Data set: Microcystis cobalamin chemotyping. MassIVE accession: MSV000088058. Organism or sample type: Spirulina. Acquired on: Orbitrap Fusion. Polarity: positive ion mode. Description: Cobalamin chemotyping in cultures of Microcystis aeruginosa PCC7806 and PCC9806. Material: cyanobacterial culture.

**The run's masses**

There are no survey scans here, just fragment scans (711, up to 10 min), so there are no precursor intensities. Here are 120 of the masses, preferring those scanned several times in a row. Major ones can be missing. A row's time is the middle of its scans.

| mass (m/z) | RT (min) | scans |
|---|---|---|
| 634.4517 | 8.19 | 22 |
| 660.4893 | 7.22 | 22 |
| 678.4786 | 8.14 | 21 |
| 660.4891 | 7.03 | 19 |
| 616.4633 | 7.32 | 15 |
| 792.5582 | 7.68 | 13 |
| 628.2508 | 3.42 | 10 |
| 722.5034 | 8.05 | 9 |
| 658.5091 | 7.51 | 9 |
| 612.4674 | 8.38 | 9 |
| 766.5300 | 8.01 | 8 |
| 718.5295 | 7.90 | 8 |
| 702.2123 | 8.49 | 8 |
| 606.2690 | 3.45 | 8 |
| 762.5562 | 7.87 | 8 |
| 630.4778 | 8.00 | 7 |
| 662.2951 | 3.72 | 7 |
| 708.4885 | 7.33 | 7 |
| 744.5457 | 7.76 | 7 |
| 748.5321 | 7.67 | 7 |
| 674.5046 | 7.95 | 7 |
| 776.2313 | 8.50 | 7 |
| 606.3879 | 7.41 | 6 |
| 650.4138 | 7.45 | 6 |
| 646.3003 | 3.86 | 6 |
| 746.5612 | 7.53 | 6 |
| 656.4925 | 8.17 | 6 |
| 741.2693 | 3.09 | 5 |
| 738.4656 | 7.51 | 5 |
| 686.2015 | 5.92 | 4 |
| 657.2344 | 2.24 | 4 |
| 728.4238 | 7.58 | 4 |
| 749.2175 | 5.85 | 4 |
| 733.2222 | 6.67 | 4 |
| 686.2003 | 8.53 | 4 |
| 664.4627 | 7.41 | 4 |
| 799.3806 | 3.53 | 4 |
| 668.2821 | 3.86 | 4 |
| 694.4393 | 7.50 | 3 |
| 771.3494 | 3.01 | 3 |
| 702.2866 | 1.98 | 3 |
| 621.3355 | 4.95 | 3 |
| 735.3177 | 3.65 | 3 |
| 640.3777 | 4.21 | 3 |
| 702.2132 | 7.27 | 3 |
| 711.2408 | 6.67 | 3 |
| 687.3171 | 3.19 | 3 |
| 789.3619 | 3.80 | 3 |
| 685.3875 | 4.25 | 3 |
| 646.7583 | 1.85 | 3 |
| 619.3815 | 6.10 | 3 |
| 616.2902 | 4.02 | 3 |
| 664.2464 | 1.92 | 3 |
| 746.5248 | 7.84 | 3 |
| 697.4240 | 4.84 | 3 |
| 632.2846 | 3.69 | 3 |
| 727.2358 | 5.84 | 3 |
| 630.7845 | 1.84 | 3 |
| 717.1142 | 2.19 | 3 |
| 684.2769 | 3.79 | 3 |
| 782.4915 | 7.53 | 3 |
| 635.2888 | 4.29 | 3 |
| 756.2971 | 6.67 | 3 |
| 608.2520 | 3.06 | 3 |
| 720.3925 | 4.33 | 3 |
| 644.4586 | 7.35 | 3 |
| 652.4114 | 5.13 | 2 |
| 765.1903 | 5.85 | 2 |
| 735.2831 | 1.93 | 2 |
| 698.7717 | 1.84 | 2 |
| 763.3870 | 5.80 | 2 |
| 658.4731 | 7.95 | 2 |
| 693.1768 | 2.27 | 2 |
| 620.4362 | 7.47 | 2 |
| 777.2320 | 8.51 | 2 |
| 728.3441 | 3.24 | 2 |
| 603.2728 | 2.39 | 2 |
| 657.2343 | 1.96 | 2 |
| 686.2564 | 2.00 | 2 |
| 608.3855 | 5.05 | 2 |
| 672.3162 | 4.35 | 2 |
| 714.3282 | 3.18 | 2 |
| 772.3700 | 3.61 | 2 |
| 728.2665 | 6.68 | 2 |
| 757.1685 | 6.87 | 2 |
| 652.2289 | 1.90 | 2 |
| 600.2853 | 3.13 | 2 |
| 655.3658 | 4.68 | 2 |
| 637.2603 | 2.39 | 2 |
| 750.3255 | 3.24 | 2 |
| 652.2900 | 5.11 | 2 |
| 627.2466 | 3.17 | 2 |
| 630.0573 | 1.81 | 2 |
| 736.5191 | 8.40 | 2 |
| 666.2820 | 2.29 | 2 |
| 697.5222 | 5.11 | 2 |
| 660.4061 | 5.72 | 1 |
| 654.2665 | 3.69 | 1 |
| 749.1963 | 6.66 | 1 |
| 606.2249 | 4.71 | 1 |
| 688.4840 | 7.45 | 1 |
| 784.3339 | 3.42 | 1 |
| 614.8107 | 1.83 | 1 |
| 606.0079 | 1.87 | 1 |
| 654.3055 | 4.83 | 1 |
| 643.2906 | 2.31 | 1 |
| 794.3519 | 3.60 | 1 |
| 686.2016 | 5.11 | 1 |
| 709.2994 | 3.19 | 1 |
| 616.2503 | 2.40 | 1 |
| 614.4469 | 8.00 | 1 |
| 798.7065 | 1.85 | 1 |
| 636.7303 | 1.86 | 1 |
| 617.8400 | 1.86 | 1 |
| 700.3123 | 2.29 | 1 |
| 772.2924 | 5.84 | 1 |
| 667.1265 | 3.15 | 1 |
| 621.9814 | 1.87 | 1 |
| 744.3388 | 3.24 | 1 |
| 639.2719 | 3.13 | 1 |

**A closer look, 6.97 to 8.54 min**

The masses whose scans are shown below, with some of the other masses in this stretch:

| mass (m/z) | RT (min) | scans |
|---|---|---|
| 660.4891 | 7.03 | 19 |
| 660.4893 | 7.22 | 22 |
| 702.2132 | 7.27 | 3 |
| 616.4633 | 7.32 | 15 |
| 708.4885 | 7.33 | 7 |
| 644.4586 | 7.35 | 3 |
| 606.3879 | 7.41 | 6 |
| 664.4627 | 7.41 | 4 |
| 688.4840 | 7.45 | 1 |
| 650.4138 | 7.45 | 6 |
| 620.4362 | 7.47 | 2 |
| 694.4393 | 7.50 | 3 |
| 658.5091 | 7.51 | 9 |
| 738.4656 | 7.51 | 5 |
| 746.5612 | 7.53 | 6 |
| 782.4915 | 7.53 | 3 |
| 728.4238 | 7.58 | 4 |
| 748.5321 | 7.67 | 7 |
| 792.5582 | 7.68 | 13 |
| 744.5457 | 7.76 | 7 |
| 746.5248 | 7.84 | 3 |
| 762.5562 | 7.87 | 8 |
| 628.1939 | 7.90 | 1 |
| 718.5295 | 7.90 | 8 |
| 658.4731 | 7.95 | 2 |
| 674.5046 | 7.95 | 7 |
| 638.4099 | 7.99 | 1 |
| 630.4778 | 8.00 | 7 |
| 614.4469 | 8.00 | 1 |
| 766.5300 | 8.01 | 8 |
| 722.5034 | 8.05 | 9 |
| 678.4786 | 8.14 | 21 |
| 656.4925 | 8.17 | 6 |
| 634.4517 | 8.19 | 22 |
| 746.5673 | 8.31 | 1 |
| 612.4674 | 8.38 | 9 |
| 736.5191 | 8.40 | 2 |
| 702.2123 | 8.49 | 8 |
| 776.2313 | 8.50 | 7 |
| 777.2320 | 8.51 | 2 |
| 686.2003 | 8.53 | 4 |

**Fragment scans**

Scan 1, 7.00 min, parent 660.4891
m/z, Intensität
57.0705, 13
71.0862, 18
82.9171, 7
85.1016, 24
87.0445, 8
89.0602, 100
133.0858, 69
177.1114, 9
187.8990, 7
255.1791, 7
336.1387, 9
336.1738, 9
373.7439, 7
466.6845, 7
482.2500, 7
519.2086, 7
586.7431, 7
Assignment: Tentatively CCCCCCCCCCOCCOCCOCCOCCOCCOCCOCCOCCOCCOCCOCCO or a related isomer (C32H66O12, [M+NH4]+). Likely class: Organooxygen compounds.
Peak assignments:
  57.0705 C4H9+
  71.0862 C5H11+
  85.1016 C6H13+
  87.0445 C4H7O2+
  89.0602 C4H9O2+
  133.0858 C6H13O3+
  177.1114 C8H17O4+

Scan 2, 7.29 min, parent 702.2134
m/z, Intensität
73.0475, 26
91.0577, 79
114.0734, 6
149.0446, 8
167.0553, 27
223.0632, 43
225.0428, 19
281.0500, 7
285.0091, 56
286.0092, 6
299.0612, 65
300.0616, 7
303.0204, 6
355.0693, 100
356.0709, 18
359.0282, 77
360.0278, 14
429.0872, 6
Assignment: Reads as siloxane background ion.

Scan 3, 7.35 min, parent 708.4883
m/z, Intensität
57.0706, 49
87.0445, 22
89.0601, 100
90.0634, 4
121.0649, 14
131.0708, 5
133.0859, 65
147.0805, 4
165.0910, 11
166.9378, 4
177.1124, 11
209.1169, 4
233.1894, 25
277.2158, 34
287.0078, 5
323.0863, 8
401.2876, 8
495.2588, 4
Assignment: Likely Octoxynol-11, CC(C)(C)CC(C)(C)c1ccc(OCCOCCOCCOCCOCCOCCOCCOCCOCCOCCOCCO)cc1 (C36H66O12, [M+NH4]+). Likely class: Benzene and substituted derivatives. A better scan would help confirm this.
Peak assignments:
  57.0706 C4H9+ from *C(C)(C)C
  87.0445 C4H7O2+
  89.0601 C4H9O2+ from *CCOCCO
  121.0649 C8H9O+
  131.0708 C6H11O3+
  133.0859 C6H13O3+ from *CCOCCOCCO
  165.0910 C10H13O2+
  177.1124 C8H17O4+ from *CCOCCOCCOCCO
  233.1894 C16H25O+ from *CCOc1ccc(C(C)(C)CC(C)(C)C)cc1
  277.2158 C18H29O2+ from *CCOCCOc1ccc(C(C)(C)CC(C)(C)C)cc1
Chance of each structure for C36H66O12 [M+NH4]+:
  Octoxynol-11, CC(C)(C)CC(C)(C)c1ccc(OCCOCCOCCOCCOCCOCCOCCOCCOCCOCCOCCO)cc1 0.70
  CCCCCCCCc1ccc(OCCOCCOCCOCCOCCOCCOCCOCCOCCOCCOCCO)cc1 0.03
  something else 0.27

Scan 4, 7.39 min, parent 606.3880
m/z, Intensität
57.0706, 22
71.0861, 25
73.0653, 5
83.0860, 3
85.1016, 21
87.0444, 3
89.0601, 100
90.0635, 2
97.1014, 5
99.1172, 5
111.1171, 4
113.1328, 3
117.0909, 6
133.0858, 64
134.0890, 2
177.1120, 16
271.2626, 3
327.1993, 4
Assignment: Tentatively CCCCCCCCCCCCCOCCOCCOCCOCCOCCOCCOCCOS(=O)(=O)O or a related isomer (C27H56O11S, [M+NH4]+).
Peak assignments:
  57.0706 C4H9+
  71.0861 C5H11+
  73.0653 C4H9O+
  85.1016 C6H13+
  89.0601 C4H9O2+
  97.1014 C7H13+
  99.1172 C7H15+
  117.0909 C6H13O2+
  133.0858 C6H13O3+
  177.1120 C8H17O4+
  327.1993 C18H31O3S+

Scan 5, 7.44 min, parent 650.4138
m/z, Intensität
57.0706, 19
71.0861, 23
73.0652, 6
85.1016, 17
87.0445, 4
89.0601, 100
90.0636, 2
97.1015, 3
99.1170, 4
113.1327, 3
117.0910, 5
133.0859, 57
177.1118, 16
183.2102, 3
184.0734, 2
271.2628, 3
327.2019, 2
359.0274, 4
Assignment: Likely formula C29H60O12S ([M+NH4]+, ion C29H64NO12S+).
Peak assignments:
  57.0706 C4H9+
  71.0861 C5H11+
  73.0652 C4H9O+
  85.1016 C6H13+
  87.0445 C4H7O2+
  89.0601 C4H9O2+
  99.1170 C7H15+
  117.0910 C6H13O2+
  133.0859 C6H13O3+
  177.1118 C8H17O4+
Chance of each structure for C29H60O12S [M+NH4]+:
  CCCCCCCCCCCCCOCCOCCOCCOCCOCCOCCOCCOCCOS(=O)(=O)O 0.48
  something else 0.52

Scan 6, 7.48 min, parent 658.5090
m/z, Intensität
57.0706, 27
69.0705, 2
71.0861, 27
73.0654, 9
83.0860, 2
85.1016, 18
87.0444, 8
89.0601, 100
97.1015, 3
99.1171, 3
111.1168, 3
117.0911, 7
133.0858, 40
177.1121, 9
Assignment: Tentatively C13-Alcohol-10-ethoxylate, CCCCCCCCCCCCCOCCOCCOCCOCCOCCOCCOCCOCCOCCOCCO or a related isomer (C33H68O11, [M+NH4]+). Likely class: Organooxygen compounds.
Peak assignments:
  57.0706 C4H9+
  71.0861 C5H11+
  73.0654 C4H9O+
  85.1016 C6H13+
  87.0444 C4H7O2+
  89.0601 C4H9O2+
  117.0911 C6H13O2+
  133.0858 C6H13O3+
  177.1121 C8H17O4+
Chance of each structure for C33H68O11 [M+NH4]+:
  C13-Alcohol-10-ethoxylate, CCCCCCCCCCCCCOCCOCCOCCOCCOCCOCCOCCOCCOCCOCCO 0.38
  CC(C)CCCCCCCCCCOCCOCCOCCOCCOCCOCCOCCOCCOCCOCCO 0.04
  something else 0.58

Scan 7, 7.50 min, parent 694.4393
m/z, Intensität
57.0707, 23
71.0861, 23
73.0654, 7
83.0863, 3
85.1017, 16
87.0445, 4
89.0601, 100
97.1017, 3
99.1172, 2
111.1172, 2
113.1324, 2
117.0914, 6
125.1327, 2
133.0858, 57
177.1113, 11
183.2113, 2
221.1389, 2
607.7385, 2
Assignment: Tentatively CCCCCCCCCCCCCOCCOCCOCCOCCOCCOCCOCCOCCOCCOS(=O)(=O)O or a related isomer (C31H64O13S, [M+NH4]+). Likely class: Organic sulfuric acids and derivatives.
Peak assignments:
  57.0707 C4H9+
  71.0861 C5H11+
  73.0654 C4H9O+
  85.1017 C6H13+
  87.0445 C4H7O2+
  89.0601 C4H9O2+
  117.0914 C6H13O2+
  133.0858 C6H13O3+
  177.1113 C8H17O4+

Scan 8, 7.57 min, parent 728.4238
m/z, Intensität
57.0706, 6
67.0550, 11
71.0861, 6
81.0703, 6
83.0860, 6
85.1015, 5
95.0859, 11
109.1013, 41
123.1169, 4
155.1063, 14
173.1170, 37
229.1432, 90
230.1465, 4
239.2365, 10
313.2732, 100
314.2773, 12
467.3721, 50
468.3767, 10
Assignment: Tentatively the lipid SQDG 25:1;O (C34H62O13S, [M+NH4]+).
Peak assignments:
  57.0706 C4H9+
  67.0550 C5H7+
  71.0861 C5H11+
  81.0703 C6H9+
  83.0860 C6H11+
  85.1015 C6H13+
  95.0859 C7H11+
  109.1013 C8H13+
  123.1169 C9H15+
  155.1063 C9H15O2+
  173.1170 C9H17O3+
  229.1432 C12H21O4+
  239.2365 C16H31O+
  313.2732 C19H37O3+

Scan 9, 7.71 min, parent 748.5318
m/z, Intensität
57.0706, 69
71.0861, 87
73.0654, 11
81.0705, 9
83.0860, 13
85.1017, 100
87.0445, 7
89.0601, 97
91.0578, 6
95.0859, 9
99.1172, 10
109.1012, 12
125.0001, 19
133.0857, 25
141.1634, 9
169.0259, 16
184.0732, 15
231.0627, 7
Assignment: [M+NH4]+ of C36H75O12P; probably CCCCCCCCCCOCCOCCOCCOCCOP(=O)(O)OCCOCCOCCOCCOCCCCCCCCCC or a near isomer. Likely class: Organic phosphoric acids and derivatives.
Peak assignments:
  57.0706 C4H9+
  71.0861 C5H11+
  73.0654 C4H9O+
  81.0705 C6H9+
  83.0860 C6H11+
  85.1017 C6H13+
  87.0445 C4H7O2+
  89.0601 C4H9O2+
  95.0859 C7H11+
  99.1172 C7H15+
  109.1012 C8H13+
  125.0001 C2H6O4P+
  133.0857 C6H13O3+
  141.1634 C10H21+
  169.0259 C4H10O5P+
  184.0732 C5H15NO4P+
  231.0627 C6H16O7P+

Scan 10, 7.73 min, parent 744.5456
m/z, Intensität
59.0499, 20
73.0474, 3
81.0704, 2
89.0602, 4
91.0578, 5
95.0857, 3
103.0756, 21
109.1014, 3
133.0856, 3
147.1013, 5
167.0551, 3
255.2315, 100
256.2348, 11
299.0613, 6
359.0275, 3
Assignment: Likely formula C37H74O13 ([M+NH4]+, ion C37H78NO13+).
Peak assignments:
  59.0499 C3H7O+
  89.0602 C4H9O2+
  103.0756 C5H11O2+
  147.1013 C7H15O3+
  255.2315 C16H31O2+
  299.0613 C9H15O11+
Chance of each structure for C37H74O13 [M+NH4]+:
  CCCCCCCCCCCCCC(=O)OCCOCCOCCOCCOCCOCCOCCOCCOCCOCCOCCOC (in silico) 0.20
  something else 0.80

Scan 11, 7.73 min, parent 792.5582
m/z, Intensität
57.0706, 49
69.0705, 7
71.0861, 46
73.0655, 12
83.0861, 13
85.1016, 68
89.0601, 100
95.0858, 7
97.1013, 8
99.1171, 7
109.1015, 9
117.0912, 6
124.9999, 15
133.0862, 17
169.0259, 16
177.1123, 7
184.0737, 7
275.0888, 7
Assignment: Tentative composition C38H80NO15+. The selected precursor is its M+2 isotope peak.

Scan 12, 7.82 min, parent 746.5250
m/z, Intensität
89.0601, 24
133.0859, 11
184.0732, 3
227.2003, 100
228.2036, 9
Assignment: [M+NH4]+ of C36H72O14; probably CCCCCCCCCCCC(=O)OCCOCCOCCOCCOCCOCCOCCOCCOCCOCCOCCOCCO or a near isomer.
Peak assignments:
  89.0601 C4H9O2+
  133.0859 C6H13O3+
  227.2003 C14H27O2+

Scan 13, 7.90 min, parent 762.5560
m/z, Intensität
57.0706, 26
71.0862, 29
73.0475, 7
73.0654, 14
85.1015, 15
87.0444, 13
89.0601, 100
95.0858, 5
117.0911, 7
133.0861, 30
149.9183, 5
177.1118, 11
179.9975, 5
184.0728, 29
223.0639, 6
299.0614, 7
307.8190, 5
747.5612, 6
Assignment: Likely formula C37H76O14 ([M+NH4]+, ion C37H80NO14+).
Peak assignments:
  57.0706 C4H9+
  71.0862 C5H11+
  73.0654 C4H9O+
  85.1015 C6H13+
  87.0444 C4H7O2+
  89.0601 C4H9O2+
  95.0858 C7H11+
  117.0911 C6H13O2+
  133.0861 C6H13O3+
  177.1118 C8H17O4+
  299.0614 C9H15O11+
Chance of each structure for C37H76O14 [M+NH4]+:
  CCCCCCCCCCCOCCOCCOCCOCCOCCOCCOCCOCCOCCOCCOCCOCCOCCO 0.53
  something else 0.47

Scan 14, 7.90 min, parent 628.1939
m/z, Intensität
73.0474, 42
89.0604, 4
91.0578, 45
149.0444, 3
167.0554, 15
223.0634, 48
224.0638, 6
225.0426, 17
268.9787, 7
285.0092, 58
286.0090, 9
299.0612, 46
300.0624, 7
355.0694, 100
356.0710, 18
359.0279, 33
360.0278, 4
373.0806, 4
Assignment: Reads as siloxane background ion.

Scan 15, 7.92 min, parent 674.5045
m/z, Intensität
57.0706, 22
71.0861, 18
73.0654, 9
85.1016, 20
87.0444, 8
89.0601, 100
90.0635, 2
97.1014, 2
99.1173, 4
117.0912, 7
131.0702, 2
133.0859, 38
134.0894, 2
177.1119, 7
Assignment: Tentatively CCCCCCCCCCCOCCOCCOCCOCCOCCOCCOCCOCCOCCOCCOCCO or a related isomer (C33H68O12, [M+NH4]+). Likely class: Organooxygen compounds.
Peak assignments:
  57.0706 C4H9+
  71.0861 C5H11+
  73.0654 C4H9O+
  85.1016 C6H13+
  87.0444 C4H7O2+
  89.0601 C4H9O2+
  99.1173 C7H15+
  117.0912 C6H13O2+
  133.0859 C6H13O3+
  177.1119 C8H17O4+

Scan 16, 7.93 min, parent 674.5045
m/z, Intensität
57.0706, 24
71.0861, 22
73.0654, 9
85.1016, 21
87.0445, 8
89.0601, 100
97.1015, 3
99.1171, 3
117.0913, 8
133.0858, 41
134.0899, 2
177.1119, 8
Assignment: Tentatively CCCCCCCCCCCOCCOCCOCCOCCOCCOCCOCCOCCOCCOCCOCCO or a related isomer (C33H68O12, [M+NH4]+). Likely class: Organooxygen compounds.
Peak assignments:
  57.0706 C4H9+
  71.0861 C5H11+
  73.0654 C4H9O+
  85.1016 C6H13+
  87.0445 C4H7O2+
  89.0601 C4H9O2+
  117.0913 C6H13O2+
  133.0858 C6H13O3+
  177.1119 C8H17O4+

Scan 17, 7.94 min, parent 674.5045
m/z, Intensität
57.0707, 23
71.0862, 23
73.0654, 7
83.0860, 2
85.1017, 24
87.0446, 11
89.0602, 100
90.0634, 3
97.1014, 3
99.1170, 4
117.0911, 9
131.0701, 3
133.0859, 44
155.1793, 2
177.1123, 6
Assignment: Tentatively CCCCCCCCCCCOCCOCCOCCOCCOCCOCCOCCOCCOCCOCCOCCO or a related isomer (C33H68O12, [M+NH4]+).
Peak assignments:
  57.0707 C4H9+
  71.0862 C5H11+
  73.0654 C4H9O+
  85.1017 C6H13+
  87.0446 C4H7O2+
  89.0602 C4H9O2+
  117.0911 C6H13O2+
  133.0859 C6H13O3+
  177.1123 C8H17O4+

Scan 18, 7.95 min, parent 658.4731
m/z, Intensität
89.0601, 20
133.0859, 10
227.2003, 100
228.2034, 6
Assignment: [M+NH4]+ of C32H64O12; probably CCCCCCCCCCCC(=O)OCCOCCOCCOCCOCCOCCOCCOCCOCCOCCO or a near isomer. Likely class: Fatty Acyls.
Peak assignments:
  89.0601 C4H9O2+
  133.0859 C6H13O3+
  227.2003 C14H27O2+

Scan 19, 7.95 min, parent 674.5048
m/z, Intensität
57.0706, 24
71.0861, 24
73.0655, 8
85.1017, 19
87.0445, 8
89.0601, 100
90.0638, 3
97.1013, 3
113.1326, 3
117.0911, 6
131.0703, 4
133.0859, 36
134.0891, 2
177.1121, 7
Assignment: Tentatively CCCCCCCCCCCOCCOCCOCCOCCOCCOCCOCCOCCOCCOCCOCCO or a related isomer (C33H68O12, [M+NH4]+). Likely class: Organooxygen compounds.
Peak assignments:
  57.0706 C4H9+
  71.0861 C5H11+
  73.0655 C4H9O+
  85.1017 C6H13+
  87.0445 C4H7O2+
  89.0601 C4H9O2+
  117.0911 C6H13O2+
  133.0859 C6H13O3+
  177.1121 C8H17O4+

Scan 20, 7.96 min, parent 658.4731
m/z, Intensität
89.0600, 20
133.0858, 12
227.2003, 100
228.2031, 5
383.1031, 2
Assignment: [M+NH4]+ of C32H64O12; probably CCCCCCCCCCCC(=O)OCCOCCOCCOCCOCCOCCOCCOCCOCCOCCO or a near isomer. Likely class: Fatty Acyls.
Peak assignments:
  89.0600 C4H9O2+
  133.0858 C6H13O3+
  227.2003 C14H27O2+

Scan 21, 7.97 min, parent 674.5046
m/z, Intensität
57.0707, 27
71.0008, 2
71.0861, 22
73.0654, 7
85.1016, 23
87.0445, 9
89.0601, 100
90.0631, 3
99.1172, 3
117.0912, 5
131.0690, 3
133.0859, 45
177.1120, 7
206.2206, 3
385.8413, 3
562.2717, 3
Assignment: Tentatively CCCCCCCCCCCOCCOCCOCCOCCOCCOCCOCCOCCOCCOCCOCCO or a related isomer (C33H68O12, [M+NH4]+). Likely class: Organooxygen compounds.
Peak assignments:
  57.0707 C4H9+
  71.0861 C5H11+
  73.0654 C4H9O+
  85.1016 C6H13+
  87.0445 C4H7O2+
  89.0601 C4H9O2+
  117.0912 C6H13O2+
  133.0859 C6H13O3+
  177.1120 C8H17O4+

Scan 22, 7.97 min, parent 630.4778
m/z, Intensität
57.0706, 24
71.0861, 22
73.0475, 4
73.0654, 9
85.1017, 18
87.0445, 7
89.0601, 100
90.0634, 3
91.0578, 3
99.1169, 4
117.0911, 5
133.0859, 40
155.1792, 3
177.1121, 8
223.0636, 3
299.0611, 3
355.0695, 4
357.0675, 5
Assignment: Tentatively CCCCCCCCCCCOCCOCCOCCOCCOCCOCCOCCOCCOCCOCCO or a related isomer (C31H64O11, [M+NH4]+). Likely class: Organooxygen compounds.
Peak assignments:
  57.0706 C4H9+
  71.0861 C5H11+
  73.0654 C4H9O+
  85.1017 C6H13+
  87.0445 C4H7O2+
  89.0601 C4H9O2+
  117.0911 C6H13O2+
  133.0859 C6H13O3+
  177.1121 C8H17O4+

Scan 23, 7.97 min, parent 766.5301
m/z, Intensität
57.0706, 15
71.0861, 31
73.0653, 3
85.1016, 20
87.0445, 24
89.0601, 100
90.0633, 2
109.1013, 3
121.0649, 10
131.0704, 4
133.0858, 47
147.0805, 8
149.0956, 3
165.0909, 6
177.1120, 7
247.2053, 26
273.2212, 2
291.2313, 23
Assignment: Tentatively CCCCCCCCCc1ccc(OCCOCCOCCOCCOCCOCCOCCOCCOCCOCCOCCOCCO)cc1 or a related isomer (C39H72O13, [M+NH4]+). Likely class: Phenol ethers.
Peak assignments:
  57.0706 C4H9+
  71.0861 C5H11+
  85.1016 C6H13+
  87.0445 C4H7O2+
  89.0601 C4H9O2+
  121.0649 C8H9O+
  131.0704 C6H11O3+
  133.0858 C6H13O3+
  147.0805 C10H11O+
  165.0909 C10H13O2+
  177.1120 C8H17O4+
  247.2053 C17H27O+
  291.2313 C19H31O2+
Chance of each structure for C39H72O13 [M+NH4]+:
  CCCCCCCCCc1ccc(OCCOCCOCCOCCOCCOCCOCCOCCOCCOCCOCCOCCO)cc1 0.34
  CCCCCCC(C)(C)c1ccc(OCCOCCOCCOCCOCCOCCOCCOCCOCCOCCOCCOCCO)cc1 0.10
  CCC(C)CCC(CC)c1ccc(OCCOCCOCCOCCOCCOCCOCCOCCOCCOCCOCCOCCO)cc1 0.06
  CCCCC(CCCC)c1ccc(OCCOCCOCCOCCOCCOCCOCCOCCOCCOCCOCCOCCO)cc1 0.03
  something else 0.47

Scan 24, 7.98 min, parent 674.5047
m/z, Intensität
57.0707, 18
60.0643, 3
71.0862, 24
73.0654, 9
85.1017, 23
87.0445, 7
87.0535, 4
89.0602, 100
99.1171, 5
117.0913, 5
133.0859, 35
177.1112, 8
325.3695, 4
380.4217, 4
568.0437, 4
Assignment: Tentatively CCCCCCCCCCCOCCOCCOCCOCCOCCOCCOCCOCCOCCOCCOCCO or a related isomer (C33H68O12, [M+NH4]+).
Peak assignments:
  57.0707 C4H9+
  71.0862 C5H11+
  73.0654 C4H9O+
  85.1017 C6H13+
  87.0445 C4H7O2+
  89.0602 C4H9O2+
  99.1171 C7H15+
  117.0913 C6H13O2+
  133.0859 C6H13O3+
  177.1112 C8H17O4+

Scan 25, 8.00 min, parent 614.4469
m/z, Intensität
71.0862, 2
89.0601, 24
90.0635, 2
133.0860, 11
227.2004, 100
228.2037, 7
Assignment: [M+NH4]+ of C30H60O11; probably CCCCCCCCCCCC(=O)OCCOCCOCCOCCOCCOCCOCCOCCOCCO or a near isomer. Likely class: Fatty Acyls.
Peak assignments:
  89.0601 C4H9O2+
  133.0860 C6H13O3+
  227.2004 C14H27O2+

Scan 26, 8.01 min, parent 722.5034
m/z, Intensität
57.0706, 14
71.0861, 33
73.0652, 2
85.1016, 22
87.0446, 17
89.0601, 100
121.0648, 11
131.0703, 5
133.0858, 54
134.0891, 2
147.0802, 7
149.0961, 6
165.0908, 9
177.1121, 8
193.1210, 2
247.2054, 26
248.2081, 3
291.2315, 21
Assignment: Tentatively CCCCCCCCCc1ccc(OCCOCCOCCOCCOCCOCCOCCOCCOCCOCCOCCO)cc1 or a related isomer (C37H68O12, [M+NH4]+). Likely class: Phenol ethers.
Peak assignments:
  57.0706 C4H9+
  71.0861 C5H11+
  85.1016 C6H13+
  87.0446 C4H7O2+
  89.0601 C4H9O2+
  121.0648 C8H9O+
  131.0703 C6H11O3+
  133.0858 C6H13O3+
  147.0802 C10H11O+
  149.0961 C10H13O+
  165.0908 C10H13O2+
  177.1121 C8H17O4+
  247.2054 C17H27O+
  291.2315 C19H31O2+
Chance of each structure for C37H68O12 [M+NH4]+:
  CCCCCCCCCc1ccc(OCCOCCOCCOCCOCCOCCOCCOCCOCCOCCOCCO)cc1 0.37
  CCCCCCC(C)(C)c1ccc(OCCOCCOCCOCCOCCOCCOCCOCCOCCOCCOCCO)cc1 0.11
  CCC(C)CCC(CC)c1ccc(OCCOCCOCCOCCOCCOCCOCCOCCOCCOCCOCCO)cc1 0.06
  something else 0.46

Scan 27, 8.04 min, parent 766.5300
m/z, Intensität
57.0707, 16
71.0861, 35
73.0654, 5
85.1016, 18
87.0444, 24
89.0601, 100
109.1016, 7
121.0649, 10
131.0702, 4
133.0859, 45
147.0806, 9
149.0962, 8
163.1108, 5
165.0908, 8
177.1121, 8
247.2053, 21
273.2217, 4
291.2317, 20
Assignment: Tentatively CCCCCCCCCc1ccc(OCCOCCOCCOCCOCCOCCOCCOCCOCCOCCOCCOCCO)cc1 or a related isomer (C39H72O13, [M+NH4]+). Likely class: Phenol ethers.
Peak assignments:
  57.0707 C4H9+
  71.0861 C5H11+
  73.0654 C4H9O+
  85.1016 C6H13+
  87.0444 C4H7O2+
  89.0601 C4H9O2+
  109.1016 C8H13+
  121.0649 C8H9O+
  131.0702 C6H11O3+
  133.0859 C6H13O3+
  147.0806 C10H11O+
  149.0962 C10H13O+
  165.0908 C10H13O2+
  177.1121 C8H17O4+
  247.2053 C17H27O+
  273.2217 C19H29O+
  291.2317 C19H31O2+
Chance of each structure for C39H72O13 [M+NH4]+:
  CCCCCCCCCc1ccc(OCCOCCOCCOCCOCCOCCOCCOCCOCCOCCOCCOCCO)cc1 0.34
  CCCCCCC(C)(C)c1ccc(OCCOCCOCCOCCOCCOCCOCCOCCOCCOCCOCCOCCO)cc1 0.10
  CCC(C)CCC(CC)c1ccc(OCCOCCOCCOCCOCCOCCOCCOCCOCCOCCOCCOCCO)cc1 0.06
  CCCCC(CCCC)c1ccc(OCCOCCOCCOCCOCCOCCOCCOCCOCCOCCOCCOCCO)cc1 0.03
  something else 0.47

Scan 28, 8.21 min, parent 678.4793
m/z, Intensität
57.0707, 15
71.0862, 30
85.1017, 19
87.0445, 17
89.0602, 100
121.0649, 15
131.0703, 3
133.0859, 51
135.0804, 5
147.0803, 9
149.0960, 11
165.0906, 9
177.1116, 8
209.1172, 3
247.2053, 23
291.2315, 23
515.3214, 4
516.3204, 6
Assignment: Tentatively CCCCCCCCCc1ccc(OCCOCCOCCOCCOCCOCCOCCOCCOCCOCCO)cc1 or a related isomer (C35H64O11, [M+NH4]+).
Peak assignments:
  57.0707 C4H9+
  71.0862 C5H11+
  85.1017 C6H13+
  87.0445 C4H7O2+
  89.0602 C4H9O2+
  121.0649 C8H9O+
  133.0859 C6H13O3+
  135.0804 C9H11O+
  147.0803 C10H11O+
  149.0960 C10H13O+
  165.0906 C10H13O2+
  177.1116 C8H17O4+
  247.2053 C17H27O+
  291.2315 C19H31O2+
Chance of each structure for C35H64O11 [M+NH4]+:
  CCCCCCCCCc1ccc(OCCOCCOCCOCCOCCOCCOCCOCCOCCOCCO)cc1 0.17
  CCCCCCC(C)(C)c1ccc(OCCOCCOCCOCCOCCOCCOCCOCCOCCOCCO)cc1 0.14
  CC(C)CC(C)CC(C)c1ccc(OCCOCCOCCOCCOCCOCCOCCOCCOCCOCCO)cc1 0.06
  something else 0.63

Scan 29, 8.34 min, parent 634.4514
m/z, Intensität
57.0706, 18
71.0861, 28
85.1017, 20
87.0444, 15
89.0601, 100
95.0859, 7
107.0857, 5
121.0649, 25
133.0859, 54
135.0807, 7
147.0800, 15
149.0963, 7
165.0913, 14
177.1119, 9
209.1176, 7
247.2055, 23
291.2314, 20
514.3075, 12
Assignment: Tentatively Nonoxynol-9, CCCCCCCCCc1ccc(OCCOCCOCCOCCOCCOCCOCCOCCOCCO)cc1 (C33H60O10, [M+NH4]+).
Peak assignments:
  57.0706 C4H9+
  71.0861 C5H11+
  85.1017 C6H13+
  87.0444 C4H7O2+
  89.0601 C4H9O2+
  95.0859 C7H11+
  107.0857 C8H11+
  121.0649 C8H9O+
  133.0859 C6H13O3+
  135.0807 C9H11O+
  147.0800 C10H11O+
  149.0963 C10H13O+
  165.0913 C10H13O2+
  177.1119 C8H17O4+
  209.1176 C12H17O3+
  247.2055 C17H27O+
  291.2314 C19H31O2+
Chance of each structure for C33H60O10 [M+NH4]+:
  Nonoxynol-9, CCCCCCCCCc1ccc(OCCOCCOCCOCCOCCOCCOCCOCCOCCO)cc1 0.52
  CCCCCCC(C)(C)c1ccc(OCCOCCOCCOCCOCCOCCOCCOCCOCCO)cc1 0.08
  CCC(C)CC(C)(CC)c1ccc(OCCOCCOCCOCCOCCOCCOCCOCCOCCO)cc1 0.06
  CCC(C)CCC(CC)c1ccc(OCCOCCOCCOCCOCCOCCOCCOCCOCCO)cc1 0.06
  something else 0.28

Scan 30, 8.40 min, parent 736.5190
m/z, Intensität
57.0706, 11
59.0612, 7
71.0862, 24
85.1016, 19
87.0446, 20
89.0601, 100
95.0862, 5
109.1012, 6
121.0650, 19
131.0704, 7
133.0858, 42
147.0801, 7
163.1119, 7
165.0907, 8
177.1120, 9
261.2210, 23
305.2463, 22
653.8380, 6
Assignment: Likely formula C38H70O12 ([M+NH4]+, ion C38H74NO12+).
Peak assignments:
  57.0706 C4H9+
  71.0862 C5H11+
  85.1016 C6H13+
  87.0446 C4H7O2+
  89.0601 C4H9O2+
  95.0862 C7H11+
  109.1012 C8H13+
  121.0650 C8H9O+
  131.0704 C6H11O3+
  133.0858 C6H13O3+
  147.0801 C10H11O+
  163.1119 C11H15O+
  165.0907 C10H13O2+
  177.1120 C8H17O4+
  261.2210 C18H29O+
Chance of each structure for C38H70O12 [M+NH4]+:
  CCCCCCCCCCc1ccc(OCCOCCOCCOCCOCCOCCOCCOCCOCCOCCOCCO)cc1 (in silico) 0.12
  something else 0.88

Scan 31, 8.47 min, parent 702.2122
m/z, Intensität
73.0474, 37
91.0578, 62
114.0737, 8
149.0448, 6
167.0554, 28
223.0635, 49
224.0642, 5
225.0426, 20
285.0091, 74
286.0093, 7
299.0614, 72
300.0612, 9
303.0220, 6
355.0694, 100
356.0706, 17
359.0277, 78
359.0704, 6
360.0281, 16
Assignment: Reads as siloxane background ion.

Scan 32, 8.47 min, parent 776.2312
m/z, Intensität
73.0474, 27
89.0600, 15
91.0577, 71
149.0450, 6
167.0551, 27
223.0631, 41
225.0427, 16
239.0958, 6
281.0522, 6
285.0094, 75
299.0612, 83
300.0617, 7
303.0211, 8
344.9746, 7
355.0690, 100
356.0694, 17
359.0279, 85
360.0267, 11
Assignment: Reads as siloxane background ion.

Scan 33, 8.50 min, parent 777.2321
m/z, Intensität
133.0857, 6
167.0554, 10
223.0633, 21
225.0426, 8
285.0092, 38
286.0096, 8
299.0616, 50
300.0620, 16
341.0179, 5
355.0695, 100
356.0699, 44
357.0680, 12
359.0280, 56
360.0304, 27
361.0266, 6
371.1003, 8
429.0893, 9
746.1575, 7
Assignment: Reads as siloxane background ion.

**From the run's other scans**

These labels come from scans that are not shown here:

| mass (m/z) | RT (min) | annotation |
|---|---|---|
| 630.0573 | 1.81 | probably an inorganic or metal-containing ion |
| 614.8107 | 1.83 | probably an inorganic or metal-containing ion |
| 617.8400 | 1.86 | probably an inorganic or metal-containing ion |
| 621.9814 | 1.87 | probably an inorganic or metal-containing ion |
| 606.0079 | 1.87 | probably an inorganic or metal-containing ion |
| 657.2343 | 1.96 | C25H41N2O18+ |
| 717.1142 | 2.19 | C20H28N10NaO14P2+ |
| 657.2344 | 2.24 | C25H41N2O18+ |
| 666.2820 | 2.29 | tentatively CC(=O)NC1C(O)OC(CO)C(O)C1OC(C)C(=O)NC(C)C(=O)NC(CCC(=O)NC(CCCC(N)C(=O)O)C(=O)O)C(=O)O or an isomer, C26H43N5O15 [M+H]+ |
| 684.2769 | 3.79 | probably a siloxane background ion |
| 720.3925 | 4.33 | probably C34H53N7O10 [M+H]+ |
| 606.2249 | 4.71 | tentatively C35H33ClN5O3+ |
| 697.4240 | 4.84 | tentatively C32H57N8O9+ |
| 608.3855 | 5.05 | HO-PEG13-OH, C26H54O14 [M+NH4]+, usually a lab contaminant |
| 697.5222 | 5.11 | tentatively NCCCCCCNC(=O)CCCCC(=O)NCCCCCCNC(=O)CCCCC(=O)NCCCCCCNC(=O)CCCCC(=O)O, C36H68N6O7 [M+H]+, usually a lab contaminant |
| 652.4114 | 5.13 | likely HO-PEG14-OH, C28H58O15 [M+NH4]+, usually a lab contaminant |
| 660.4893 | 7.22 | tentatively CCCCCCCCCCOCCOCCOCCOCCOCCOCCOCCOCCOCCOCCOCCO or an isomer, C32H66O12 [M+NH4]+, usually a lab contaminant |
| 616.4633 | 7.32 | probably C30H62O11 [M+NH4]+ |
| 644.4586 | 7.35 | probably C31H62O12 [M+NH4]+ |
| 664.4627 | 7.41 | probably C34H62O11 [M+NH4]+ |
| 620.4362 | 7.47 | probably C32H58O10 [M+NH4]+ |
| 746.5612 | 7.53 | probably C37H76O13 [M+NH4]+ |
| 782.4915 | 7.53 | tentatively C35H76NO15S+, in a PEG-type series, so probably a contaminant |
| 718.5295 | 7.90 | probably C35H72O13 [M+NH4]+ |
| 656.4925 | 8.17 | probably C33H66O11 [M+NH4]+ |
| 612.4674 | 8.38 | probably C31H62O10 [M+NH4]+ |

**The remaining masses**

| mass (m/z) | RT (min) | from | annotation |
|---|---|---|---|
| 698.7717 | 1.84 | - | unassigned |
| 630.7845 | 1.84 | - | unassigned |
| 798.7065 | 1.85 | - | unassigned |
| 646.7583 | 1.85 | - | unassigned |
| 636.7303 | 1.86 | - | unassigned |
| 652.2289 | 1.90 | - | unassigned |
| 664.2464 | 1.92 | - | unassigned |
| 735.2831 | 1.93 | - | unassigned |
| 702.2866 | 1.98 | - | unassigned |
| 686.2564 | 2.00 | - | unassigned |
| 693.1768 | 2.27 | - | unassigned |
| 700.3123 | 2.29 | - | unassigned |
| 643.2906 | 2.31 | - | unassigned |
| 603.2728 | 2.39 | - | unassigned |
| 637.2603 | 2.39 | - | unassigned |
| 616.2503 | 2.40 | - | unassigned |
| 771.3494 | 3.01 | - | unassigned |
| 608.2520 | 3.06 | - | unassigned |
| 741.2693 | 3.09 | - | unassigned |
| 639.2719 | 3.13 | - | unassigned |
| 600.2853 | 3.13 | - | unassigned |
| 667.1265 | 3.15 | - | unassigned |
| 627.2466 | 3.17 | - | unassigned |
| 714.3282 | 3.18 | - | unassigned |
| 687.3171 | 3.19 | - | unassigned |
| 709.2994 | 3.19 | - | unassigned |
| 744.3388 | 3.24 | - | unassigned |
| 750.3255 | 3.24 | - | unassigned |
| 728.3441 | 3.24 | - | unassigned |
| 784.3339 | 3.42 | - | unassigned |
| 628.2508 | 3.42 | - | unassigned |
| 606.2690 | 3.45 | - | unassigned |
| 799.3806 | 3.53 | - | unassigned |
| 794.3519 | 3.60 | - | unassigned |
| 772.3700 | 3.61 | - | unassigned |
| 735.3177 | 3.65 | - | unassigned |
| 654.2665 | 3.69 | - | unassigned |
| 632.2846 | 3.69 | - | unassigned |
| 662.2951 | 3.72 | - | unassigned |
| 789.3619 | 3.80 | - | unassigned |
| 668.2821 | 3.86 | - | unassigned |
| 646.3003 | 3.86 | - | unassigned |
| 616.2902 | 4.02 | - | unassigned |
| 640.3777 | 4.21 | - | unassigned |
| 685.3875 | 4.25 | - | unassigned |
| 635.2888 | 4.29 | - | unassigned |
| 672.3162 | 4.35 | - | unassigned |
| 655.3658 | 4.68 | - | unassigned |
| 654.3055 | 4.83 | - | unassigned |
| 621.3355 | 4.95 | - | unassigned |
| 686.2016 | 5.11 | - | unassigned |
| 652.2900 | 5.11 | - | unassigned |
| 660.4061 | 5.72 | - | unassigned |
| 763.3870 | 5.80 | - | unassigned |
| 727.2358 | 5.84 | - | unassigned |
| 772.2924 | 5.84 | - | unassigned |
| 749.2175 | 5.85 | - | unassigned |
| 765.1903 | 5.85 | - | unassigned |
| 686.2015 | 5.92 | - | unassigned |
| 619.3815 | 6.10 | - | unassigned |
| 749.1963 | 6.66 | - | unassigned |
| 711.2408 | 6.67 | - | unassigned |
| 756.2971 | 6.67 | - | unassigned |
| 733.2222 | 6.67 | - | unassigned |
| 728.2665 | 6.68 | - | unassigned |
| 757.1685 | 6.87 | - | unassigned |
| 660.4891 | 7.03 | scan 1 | tentatively CCCCCCCCCCOCCOCCOCCOCCOCCOCCOCCOCCOCCOCCOCCO or an isomer, C32H66O12 [M+NH4]+, usually a lab contaminant |
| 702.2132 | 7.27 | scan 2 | probably a siloxane background ion |
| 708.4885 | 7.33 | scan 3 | likely Octoxynol-11, C36H66O12 [M+NH4]+, usually a lab contaminant |
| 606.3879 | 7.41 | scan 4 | tentatively CCCCCCCCCCCCCOCCOCCOCCOCCOCCOCCOCCOS(=O)(=O)O or an isomer, C27H56O11S [M+NH4]+, usually a lab contaminant |
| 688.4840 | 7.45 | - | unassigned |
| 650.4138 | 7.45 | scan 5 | probably C29H60O12S [M+NH4]+, in a PEG-type series, so probably a contaminant |
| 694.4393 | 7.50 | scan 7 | tentatively CCCCCCCCCCCCCOCCOCCOCCOCCOCCOCCOCCOCCOCCOS(=O)(=O)O or an isomer, C31H64O13S [M+NH4]+, usually a lab contaminant |
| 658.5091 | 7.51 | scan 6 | tentatively C13-Alcohol-10-ethoxylate or an isomer, C33H68O11 [M+NH4]+, usually a lab contaminant |
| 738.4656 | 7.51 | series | probably an ethoxylated polymer, one of a series 44.026 Da apart in neutral mass |
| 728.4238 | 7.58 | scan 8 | tentatively SQDG 25:1;O, C34H62O13S [M+NH4]+ |
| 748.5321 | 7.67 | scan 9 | likely CCCCCCCCCCOCCOCCOCCOCCOP(=O)(O)OCCOCCOCCOCCOCCCCCCCCCC or an isomer, C36H75O12P [M+NH4]+, usually a lab contaminant |
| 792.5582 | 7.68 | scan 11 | perhaps an isotope peak of C38H80NO15+ |
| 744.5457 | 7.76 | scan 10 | probably C37H74O13 [M+NH4]+ |
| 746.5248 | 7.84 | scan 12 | likely CCCCCCCCCCCC(=O)OCCOCCOCCOCCOCCOCCOCCOCCOCCOCCOCCOCCO or an isomer, C36H72O14 [M+NH4]+, usually a lab contaminant |
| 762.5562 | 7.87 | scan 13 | probably C37H76O14 [M+NH4]+ |
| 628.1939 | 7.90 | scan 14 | probably a siloxane background ion |
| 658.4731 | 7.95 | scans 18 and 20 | likely CCCCCCCCCCCC(=O)OCCOCCOCCOCCOCCOCCOCCOCCOCCOCCO or an isomer, C32H64O12 [M+NH4]+, usually a lab contaminant |
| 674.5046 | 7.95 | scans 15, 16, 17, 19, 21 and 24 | tentatively CCCCCCCCCCCOCCOCCOCCOCCOCCOCCOCCOCCOCCOCCOCCO or an isomer, C33H68O12 [M+NH4]+, usually a lab contaminant |
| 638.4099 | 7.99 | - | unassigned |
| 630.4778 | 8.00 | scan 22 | tentatively CCCCCCCCCCCOCCOCCOCCOCCOCCOCCOCCOCCOCCOCCO or an isomer, C31H64O11 [M+NH4]+, usually a lab contaminant |
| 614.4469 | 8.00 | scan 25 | likely CCCCCCCCCCCC(=O)OCCOCCOCCOCCOCCOCCOCCOCCOCCO or an isomer, C30H60O11 [M+NH4]+, usually a lab contaminant |
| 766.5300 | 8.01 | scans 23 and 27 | tentatively CCCCCCCCCc1ccc(OCCOCCOCCOCCOCCOCCOCCOCCOCCOCCOCCOCCO)cc1 or an isomer, C39H72O13 [M+NH4]+, usually a lab contaminant |
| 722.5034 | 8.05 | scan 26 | tentatively CCCCCCCCCc1ccc(OCCOCCOCCOCCOCCOCCOCCOCCOCCOCCOCCO)cc1 or an isomer, C37H68O12 [M+NH4]+, usually a lab contaminant |
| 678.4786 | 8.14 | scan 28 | tentatively CCCCCCCCCc1ccc(OCCOCCOCCOCCOCCOCCOCCOCCOCCOCCO)cc1 or an isomer, C35H64O11 [M+NH4]+, usually a lab contaminant |
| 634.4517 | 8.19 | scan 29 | tentatively Nonoxynol-9, C33H60O10 [M+NH4]+, usually a lab contaminant |
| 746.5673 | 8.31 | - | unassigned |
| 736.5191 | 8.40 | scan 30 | probably C38H70O12 [M+NH4]+ |
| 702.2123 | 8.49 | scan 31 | probably a siloxane background ion |
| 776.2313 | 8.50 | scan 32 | probably a siloxane background ion |
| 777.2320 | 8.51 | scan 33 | probably a siloxane background ion |
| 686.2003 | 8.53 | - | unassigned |